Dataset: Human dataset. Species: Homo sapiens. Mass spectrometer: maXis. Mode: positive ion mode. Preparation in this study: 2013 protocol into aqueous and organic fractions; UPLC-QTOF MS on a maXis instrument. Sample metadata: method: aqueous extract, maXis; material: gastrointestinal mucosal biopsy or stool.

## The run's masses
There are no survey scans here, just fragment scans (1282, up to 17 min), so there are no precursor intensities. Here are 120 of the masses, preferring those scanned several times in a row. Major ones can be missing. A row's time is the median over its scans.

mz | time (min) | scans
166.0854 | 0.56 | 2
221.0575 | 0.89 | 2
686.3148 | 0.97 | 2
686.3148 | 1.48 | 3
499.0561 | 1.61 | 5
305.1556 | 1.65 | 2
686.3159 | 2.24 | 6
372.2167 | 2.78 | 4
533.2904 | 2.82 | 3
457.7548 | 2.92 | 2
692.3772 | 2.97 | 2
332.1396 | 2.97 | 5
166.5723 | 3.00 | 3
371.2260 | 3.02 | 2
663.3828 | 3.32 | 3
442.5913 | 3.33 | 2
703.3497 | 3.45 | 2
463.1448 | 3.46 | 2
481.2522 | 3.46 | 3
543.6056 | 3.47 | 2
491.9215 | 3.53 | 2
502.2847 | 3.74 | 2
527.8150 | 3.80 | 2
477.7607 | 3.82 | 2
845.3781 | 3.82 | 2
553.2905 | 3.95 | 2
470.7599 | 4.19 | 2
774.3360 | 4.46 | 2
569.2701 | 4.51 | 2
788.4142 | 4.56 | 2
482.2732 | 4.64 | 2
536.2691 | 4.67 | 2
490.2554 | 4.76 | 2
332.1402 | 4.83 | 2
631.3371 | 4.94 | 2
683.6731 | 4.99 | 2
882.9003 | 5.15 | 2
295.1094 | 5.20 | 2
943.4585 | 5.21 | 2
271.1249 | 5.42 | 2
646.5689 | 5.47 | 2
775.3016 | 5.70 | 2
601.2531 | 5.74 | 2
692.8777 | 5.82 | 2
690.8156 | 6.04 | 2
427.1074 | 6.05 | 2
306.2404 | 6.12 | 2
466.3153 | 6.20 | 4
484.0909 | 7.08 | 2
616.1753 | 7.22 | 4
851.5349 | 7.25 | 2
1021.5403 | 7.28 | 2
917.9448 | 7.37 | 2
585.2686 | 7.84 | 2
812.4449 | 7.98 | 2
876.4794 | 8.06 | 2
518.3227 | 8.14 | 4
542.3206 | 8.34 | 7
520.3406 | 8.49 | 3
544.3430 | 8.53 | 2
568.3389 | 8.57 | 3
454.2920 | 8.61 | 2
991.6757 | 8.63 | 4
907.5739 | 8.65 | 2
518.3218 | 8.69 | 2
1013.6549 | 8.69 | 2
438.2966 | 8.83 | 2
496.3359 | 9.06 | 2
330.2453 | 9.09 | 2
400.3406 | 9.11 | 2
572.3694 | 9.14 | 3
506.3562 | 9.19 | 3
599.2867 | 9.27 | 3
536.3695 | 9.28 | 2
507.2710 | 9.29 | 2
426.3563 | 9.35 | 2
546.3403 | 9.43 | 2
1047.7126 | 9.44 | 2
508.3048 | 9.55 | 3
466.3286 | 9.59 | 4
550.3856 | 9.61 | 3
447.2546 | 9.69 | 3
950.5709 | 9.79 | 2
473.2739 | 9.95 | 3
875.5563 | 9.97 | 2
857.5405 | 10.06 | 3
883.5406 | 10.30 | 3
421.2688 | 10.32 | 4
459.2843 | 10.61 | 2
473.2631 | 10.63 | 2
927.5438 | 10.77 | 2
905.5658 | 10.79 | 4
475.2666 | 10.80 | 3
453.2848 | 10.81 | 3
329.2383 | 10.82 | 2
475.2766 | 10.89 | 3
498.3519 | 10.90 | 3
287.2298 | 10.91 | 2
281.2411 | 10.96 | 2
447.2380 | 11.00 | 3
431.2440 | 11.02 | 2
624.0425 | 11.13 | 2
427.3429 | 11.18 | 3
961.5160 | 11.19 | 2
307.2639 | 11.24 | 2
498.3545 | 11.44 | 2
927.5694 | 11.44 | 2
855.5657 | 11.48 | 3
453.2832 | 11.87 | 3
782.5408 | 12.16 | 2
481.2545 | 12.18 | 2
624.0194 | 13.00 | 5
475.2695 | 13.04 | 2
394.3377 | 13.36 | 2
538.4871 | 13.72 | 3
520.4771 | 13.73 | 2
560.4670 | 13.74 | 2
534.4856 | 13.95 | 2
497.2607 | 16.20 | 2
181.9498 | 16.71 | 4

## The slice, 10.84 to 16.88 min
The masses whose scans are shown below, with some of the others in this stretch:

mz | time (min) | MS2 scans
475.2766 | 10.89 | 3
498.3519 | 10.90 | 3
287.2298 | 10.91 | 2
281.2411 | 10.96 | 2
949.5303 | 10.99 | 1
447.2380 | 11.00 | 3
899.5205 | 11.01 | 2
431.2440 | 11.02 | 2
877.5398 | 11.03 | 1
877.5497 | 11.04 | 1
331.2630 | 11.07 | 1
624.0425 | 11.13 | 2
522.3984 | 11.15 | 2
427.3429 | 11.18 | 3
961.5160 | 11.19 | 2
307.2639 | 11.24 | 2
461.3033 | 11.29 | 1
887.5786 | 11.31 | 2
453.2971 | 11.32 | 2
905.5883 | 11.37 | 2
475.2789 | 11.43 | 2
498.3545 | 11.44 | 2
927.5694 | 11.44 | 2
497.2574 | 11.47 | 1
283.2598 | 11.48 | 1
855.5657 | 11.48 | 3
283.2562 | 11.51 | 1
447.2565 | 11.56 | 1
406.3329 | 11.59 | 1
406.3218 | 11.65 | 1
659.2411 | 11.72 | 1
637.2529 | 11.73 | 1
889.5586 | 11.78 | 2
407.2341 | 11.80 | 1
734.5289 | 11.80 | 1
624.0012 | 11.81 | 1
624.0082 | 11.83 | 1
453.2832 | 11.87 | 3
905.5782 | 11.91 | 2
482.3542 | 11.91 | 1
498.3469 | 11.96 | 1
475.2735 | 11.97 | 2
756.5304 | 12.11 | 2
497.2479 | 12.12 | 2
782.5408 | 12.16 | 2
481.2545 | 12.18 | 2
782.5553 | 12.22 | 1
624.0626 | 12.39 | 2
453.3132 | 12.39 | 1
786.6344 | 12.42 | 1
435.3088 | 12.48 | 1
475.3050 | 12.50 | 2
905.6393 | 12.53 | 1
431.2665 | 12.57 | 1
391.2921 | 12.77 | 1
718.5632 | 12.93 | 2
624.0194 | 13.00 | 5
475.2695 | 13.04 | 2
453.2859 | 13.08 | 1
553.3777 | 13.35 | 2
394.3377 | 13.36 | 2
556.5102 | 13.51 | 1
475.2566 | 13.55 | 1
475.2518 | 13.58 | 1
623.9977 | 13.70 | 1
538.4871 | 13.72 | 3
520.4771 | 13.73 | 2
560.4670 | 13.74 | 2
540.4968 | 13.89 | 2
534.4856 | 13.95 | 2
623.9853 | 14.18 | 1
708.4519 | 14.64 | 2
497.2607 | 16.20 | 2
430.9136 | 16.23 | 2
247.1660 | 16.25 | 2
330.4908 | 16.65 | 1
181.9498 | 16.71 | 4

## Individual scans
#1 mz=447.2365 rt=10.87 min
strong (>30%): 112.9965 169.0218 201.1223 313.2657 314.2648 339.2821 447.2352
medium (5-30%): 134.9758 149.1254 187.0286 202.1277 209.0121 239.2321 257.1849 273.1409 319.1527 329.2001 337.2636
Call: No confident match or formula.

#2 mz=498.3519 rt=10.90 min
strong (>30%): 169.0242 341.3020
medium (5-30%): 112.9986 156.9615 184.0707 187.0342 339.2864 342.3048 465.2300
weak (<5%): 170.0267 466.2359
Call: Ion C24H53NO7P+, likely [M+NH4]+ of C24H49O7P; structure open.
Peaks: 112.9986 = CH6O4P+; 169.0242 = C4H10O5P+; 339.2864 = C21H39O3+; 341.3020 = C21H41O3+
Chance of each structure for C24H49O7P [M+NH4]+: 16% CCCCCCCCCCCCCCCCCC(=O)OCC(O)COP(=O)(OC)OCC (in silico); 84% none of these

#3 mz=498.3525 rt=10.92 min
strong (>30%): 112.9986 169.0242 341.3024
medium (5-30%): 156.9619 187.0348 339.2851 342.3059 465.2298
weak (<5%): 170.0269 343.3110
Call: Ion C24H53NO7P+, likely [M+NH4]+ of C24H49O7P; structure open.
Peaks: 112.9986 = CH6O4P+; 169.0242 = C4H10O5P+; 187.0348 = C4H12O6P+; 339.2851 = C21H39O3+; 341.3024 = C21H41O3+
Chance of each structure for C24H49O7P [M+NH4]+: 16% CCCCCCCCCCCCCCCCCC(=O)OCC(O)COP(=O)(OC)OCC (in silico); 84% none of these

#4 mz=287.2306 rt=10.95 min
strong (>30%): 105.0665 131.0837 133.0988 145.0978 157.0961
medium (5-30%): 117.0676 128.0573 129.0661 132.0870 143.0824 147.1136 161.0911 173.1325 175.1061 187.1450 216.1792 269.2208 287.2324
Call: Unknown.

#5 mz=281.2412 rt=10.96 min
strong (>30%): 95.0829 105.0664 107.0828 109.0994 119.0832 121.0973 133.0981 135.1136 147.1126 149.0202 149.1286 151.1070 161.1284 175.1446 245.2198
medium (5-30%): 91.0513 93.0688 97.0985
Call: Losses from the precursor: 2 H2O to 245.2198.

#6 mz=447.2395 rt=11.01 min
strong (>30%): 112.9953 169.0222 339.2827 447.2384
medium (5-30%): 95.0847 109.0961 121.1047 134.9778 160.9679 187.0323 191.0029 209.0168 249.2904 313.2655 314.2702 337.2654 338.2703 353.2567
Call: Low-mass fragments fit 95.0847 C7H11+.

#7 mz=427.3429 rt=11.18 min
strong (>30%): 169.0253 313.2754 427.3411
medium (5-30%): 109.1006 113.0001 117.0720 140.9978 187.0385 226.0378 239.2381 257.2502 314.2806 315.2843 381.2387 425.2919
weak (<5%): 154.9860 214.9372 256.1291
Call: Low-mass fragments fit 109.1006 C8H13+.

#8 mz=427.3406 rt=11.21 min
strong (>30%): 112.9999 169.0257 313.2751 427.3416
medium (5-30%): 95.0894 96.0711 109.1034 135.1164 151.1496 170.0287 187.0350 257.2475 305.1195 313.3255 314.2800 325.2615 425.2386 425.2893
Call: Low-mass fragments fit 135.1164 C10H15+.

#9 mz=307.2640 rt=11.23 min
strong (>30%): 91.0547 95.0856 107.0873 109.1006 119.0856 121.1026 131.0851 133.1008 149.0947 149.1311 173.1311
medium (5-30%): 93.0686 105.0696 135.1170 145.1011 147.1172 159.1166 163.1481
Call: A weak lead: FA 20:3, C20H34O2, [M+H]+.
Peaks: 91.0547 = C7H7+; 93.0686 = C7H9+; 95.0856 = C7H11+; 105.0696 = C8H9+; 109.1006 = C8H13+ loss of C12H22O2; 119.0856 = C9H11+ loss of C11H24O2; 131.0851 = C10H11+; 133.1008 = C10H13+ loss of C10H22O2; 135.1170 = C10H15+ loss of C10H20O2; 145.1011 = C11H13+; 147.1172 = C11H15+ loss of C9H20O2; 149.0947 = C10H13O+ loss of C10H22O; 149.1311 = C11H17+ loss of C9H18O2; 159.1166 = C12H15+; 163.1481 = C12H19+ loss of C8H16O2

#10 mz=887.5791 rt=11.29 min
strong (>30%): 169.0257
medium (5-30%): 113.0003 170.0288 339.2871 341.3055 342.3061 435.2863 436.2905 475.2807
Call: Ion formula probably C44H89O13P2+. Another ion of the same compound would help confirm this.
Peaks: 113.0003 = CH6O4P+; 169.0257 = C4H10O5P+; 339.2871 = C21H39O3+; 341.3055 = C21H41O3+

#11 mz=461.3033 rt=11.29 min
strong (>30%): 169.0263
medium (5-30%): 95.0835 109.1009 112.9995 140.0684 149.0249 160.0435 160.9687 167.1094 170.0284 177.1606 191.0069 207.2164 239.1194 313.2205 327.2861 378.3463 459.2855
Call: Low-mass fragments fit 109.1009 C8H13+.

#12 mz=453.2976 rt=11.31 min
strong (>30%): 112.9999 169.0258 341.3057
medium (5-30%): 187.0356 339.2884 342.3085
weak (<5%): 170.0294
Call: Tentatively CCCCCCCCCCCCCCCCCC(=O)OCC(O)COP(=O)(O)OC or a related isomer (C22H45O7P, [M+H]+). Class: Glycerophospholipids.
Peaks: 112.9999 = CH6O4P+; 169.0258 = C4H10O5P+; 187.0356 = C4H12O6P+; 339.2884 = C21H39O3+; 341.3057 = C21H41O3+ loss of CH5O4P
Chance of each structure for C22H45O7P [M+H]+: 39% CCCCCCCCCCCCCCCCCC(=O)OCC(O)COP(=O)(O)OC; 3% CCCCCCCCCCCCCCCCCC(=O)OC(CO)COP(=O)(O)OC (in silico); 58% none of these

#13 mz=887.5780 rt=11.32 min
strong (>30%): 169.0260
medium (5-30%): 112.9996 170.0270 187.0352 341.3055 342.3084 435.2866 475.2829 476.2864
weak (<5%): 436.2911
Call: Ion formula probably C44H89O13P2+. Another ion of the same compound would help confirm this.
Peaks: 112.9996 = CH6O4P+; 169.0260 = C4H10O5P+; 187.0352 = C4H12O6P+; 341.3055 = C21H41O3+

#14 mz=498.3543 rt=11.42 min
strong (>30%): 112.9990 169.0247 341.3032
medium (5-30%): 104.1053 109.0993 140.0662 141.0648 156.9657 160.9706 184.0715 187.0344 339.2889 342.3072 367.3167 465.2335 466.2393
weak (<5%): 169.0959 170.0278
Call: Ion C24H53NO7P+, likely [M+NH4]+ of C24H49O7P; structure open.
Peaks: 112.9990 = CH6O4P+; 169.0247 = C4H10O5P+; 184.0715 = C5H15NO4P+; 187.0344 = C4H12O6P+; 339.2889 = C21H39O3+; 341.3032 = C21H41O3+; 367.3167 = C23H43O3+
Chance of each structure for C24H49O7P [M+NH4]+: 16% CCCCCCCCCCCCCCCCCC(=O)OCC(O)COP(=O)(OC)OCC (in silico); 84% none of these

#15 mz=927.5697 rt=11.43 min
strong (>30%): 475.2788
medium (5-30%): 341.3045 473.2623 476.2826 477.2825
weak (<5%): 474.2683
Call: Ion formula probably C44H90NaO14P2+. Class: Glycerophospholipids.
Peaks: 341.3045 = C21H41O3+

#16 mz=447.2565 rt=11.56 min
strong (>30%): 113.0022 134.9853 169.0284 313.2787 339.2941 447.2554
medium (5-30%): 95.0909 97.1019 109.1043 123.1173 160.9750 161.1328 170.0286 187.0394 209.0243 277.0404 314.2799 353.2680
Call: Low-mass fragments fit 161.1328 C12H17+, 123.1173 C9H15+.

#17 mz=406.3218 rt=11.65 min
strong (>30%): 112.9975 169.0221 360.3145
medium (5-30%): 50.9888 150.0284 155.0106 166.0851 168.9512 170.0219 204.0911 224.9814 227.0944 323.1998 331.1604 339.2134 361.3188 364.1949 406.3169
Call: Losses from the precursor: CH2O2 to 360.3145. Low-mass fragments fit 150.0284 C6H4N3O2+.

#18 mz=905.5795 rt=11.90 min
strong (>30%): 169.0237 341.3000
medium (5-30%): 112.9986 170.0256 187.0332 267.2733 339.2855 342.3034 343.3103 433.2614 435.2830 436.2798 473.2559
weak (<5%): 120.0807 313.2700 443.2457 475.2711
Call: The ion is C44H91O14P2+.

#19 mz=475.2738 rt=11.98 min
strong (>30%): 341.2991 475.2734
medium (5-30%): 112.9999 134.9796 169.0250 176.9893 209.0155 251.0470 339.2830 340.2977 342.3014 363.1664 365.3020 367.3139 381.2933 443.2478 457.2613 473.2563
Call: Losses from the precursor: H2O to 457.2613, CH4O to 443.2478.

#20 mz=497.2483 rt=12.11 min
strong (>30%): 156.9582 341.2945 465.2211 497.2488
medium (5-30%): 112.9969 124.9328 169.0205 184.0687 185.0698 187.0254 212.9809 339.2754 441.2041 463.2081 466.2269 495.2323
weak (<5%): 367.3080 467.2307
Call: Losses from the precursor: CH4O to 465.2211.

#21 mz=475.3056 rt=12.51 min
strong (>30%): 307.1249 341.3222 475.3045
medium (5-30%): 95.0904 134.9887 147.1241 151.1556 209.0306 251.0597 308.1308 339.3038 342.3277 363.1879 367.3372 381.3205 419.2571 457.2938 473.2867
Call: Losses from the precursor: H2O to 457.2938. Low-mass fragments fit 147.1241 C5H15N4O+.

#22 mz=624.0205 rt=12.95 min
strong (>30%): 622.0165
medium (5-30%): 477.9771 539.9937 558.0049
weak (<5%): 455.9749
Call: Likely inorganic or metal-containing ion.

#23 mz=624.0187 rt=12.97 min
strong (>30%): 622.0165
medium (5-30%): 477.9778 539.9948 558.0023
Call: Likely inorganic or metal-containing ion.

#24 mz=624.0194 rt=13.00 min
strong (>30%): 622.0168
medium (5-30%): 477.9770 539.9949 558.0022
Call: Likely inorganic or metal-containing ion.

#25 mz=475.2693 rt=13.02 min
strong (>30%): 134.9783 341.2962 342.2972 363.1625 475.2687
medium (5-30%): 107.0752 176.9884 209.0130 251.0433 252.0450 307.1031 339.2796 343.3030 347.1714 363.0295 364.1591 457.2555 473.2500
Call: Losses from the precursor: H2O to 457.2555.

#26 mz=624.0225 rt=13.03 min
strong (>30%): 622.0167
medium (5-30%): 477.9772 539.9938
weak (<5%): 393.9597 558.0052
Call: Likely inorganic or metal-containing ion. A better scan would help confirm this.

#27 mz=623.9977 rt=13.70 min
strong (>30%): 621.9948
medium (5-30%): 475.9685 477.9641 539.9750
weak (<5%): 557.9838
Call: Likely inorganic or metal-containing ion.

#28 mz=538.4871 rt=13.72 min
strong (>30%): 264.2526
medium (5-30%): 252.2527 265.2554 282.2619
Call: Ion formula probably C33H64NO4+. Much of the strong signal is not assigned to this ion.

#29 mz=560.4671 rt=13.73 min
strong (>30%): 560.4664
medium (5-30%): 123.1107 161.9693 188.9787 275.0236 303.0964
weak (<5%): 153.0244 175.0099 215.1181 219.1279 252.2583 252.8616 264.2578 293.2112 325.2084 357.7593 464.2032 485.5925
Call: Ion formula probably C33H63NNaO4+. Another ion of the same compound would help confirm this.

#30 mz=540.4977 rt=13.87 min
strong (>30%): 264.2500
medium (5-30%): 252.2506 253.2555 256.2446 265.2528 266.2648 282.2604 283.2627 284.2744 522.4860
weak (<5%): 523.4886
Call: The ion is C33H66NO4+. Much of the strong signal is not assigned to this ion.

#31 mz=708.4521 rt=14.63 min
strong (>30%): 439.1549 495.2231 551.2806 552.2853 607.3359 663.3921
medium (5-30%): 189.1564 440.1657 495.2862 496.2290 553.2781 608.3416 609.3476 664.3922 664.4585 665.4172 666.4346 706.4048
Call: Losses from the precursor: CO2 to 664.4585, C2H7N to 663.3921.

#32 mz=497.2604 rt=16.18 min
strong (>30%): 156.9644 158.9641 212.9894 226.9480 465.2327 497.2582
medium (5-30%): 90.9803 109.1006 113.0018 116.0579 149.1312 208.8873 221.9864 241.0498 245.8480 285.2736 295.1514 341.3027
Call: Losses from the precursor: CH4O to 465.2327. Low-mass fragments fit 149.1312 C11H17+, 109.1006 C8H13+.

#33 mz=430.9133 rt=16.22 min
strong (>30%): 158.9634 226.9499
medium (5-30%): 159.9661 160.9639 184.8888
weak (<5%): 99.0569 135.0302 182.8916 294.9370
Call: Likely salt cluster ion. A better scan would help confirm this.

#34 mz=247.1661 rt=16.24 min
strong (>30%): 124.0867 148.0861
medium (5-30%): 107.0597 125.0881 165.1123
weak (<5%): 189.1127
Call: Ion formula probably C12H19N6+.
Peaks: 107.0597 = C6H7N2+ loss of C6H12N4; 124.0867 = C6H10N3+ loss of C6H9N3; 148.0861 = C8H10N3+ loss of C4H9N3; 165.1123 = C8H13N4+ loss of C4H6N2; 189.1127 = C10H13N4+ loss of C2H6N2

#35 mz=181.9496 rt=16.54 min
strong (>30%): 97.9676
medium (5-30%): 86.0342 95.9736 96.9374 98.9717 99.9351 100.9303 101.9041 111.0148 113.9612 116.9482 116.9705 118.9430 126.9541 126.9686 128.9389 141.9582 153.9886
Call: Likely inorganic or metal-containing ion.

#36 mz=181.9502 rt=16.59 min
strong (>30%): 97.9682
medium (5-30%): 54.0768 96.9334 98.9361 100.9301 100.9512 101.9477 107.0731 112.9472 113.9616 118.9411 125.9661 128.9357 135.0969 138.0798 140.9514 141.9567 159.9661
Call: Likely inorganic or metal-containing ion. A better scan would help confirm this.

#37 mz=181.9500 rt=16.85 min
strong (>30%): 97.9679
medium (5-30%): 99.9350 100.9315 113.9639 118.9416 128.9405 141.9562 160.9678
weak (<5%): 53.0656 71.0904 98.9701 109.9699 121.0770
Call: Likely inorganic or metal-containing ion.

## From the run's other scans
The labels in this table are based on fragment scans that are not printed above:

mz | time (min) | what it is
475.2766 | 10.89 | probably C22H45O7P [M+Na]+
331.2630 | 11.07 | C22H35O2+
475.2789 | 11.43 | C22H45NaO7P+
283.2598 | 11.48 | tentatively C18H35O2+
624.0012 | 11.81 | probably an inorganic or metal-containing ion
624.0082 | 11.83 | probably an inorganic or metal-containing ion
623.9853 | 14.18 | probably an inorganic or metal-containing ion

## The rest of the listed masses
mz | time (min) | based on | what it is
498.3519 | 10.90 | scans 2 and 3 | probably C24H49O7P [M+NH4]+
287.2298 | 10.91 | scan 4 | unassigned
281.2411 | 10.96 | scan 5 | unassigned
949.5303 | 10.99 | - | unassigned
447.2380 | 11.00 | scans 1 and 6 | unassigned
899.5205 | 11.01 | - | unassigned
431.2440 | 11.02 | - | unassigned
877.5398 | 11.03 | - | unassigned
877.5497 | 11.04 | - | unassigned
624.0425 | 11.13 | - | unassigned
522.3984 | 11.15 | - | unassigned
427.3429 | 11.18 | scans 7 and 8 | unassigned
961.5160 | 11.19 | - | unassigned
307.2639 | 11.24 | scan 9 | tentatively FA 20:3, C20H34O2 [M+H]+
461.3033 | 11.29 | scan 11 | unassigned
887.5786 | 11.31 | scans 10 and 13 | tentatively C44H89O13P2+
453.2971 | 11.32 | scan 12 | tentatively CCCCCCCCCCCCCCCCCC(=O)OCC(O)COP(=O)(O)OC or an isomer, C22H45O7P [M+H]+
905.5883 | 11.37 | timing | probably [2M+H]+ of the molecule that gives 453.2971 (tentatively CCCCCCCCCCCCCCCCCC(=O)OCC(O)COP(=O)(O)OC or an isomer)
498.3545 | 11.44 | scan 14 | probably C24H49O7P [M+NH4]+
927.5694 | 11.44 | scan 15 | tentatively C44H90NaO14P2+
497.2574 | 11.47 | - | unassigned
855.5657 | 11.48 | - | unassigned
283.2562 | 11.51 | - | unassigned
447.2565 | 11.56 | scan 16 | unassigned
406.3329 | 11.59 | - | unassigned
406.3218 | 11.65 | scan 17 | unassigned
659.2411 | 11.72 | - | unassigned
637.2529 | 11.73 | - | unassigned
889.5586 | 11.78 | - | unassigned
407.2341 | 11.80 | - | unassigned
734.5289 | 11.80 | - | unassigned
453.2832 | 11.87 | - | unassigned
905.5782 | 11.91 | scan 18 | probably C44H91O14P2+
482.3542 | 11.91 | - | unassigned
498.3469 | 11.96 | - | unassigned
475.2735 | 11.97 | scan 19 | unassigned
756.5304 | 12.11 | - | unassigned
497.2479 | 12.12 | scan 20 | unassigned
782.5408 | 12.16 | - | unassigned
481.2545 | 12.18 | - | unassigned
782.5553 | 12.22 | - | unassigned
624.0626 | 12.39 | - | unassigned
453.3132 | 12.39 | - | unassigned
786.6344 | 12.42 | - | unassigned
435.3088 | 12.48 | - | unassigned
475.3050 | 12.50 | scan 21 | unassigned
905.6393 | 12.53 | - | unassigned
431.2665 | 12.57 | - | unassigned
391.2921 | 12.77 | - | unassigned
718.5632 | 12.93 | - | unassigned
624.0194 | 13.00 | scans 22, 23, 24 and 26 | probably an inorganic or metal-containing ion
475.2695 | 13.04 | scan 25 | unassigned
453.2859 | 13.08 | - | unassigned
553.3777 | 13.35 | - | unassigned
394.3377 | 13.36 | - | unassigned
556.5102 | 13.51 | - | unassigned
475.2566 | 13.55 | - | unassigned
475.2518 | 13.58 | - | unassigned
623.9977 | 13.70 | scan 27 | probably an inorganic or metal-containing ion
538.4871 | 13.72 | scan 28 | tentatively C33H64NO4+ (the spectrum may be mixed)
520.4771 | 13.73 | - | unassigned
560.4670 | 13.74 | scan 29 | tentatively C33H63NNaO4+
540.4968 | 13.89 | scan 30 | probably C33H66NO4+ (the spectrum may be mixed)
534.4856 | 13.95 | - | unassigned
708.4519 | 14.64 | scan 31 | unassigned
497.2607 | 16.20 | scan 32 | unassigned
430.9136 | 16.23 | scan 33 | probably a salt cluster ion
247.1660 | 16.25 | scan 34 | tentatively C12H19N6+
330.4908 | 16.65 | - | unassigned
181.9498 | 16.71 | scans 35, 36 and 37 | probably an inorganic or metal-containing ion

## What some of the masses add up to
- At 11.32 min, 2 masses probably come from one molecule, tentatively CCCCCCCCCCCCCCCCCC(=O)OCC(O)COP(=O)(O)OC or an isomer (C22H45O7P): 453.2971 [M+H]+ and 905.5883 [2M+H]+.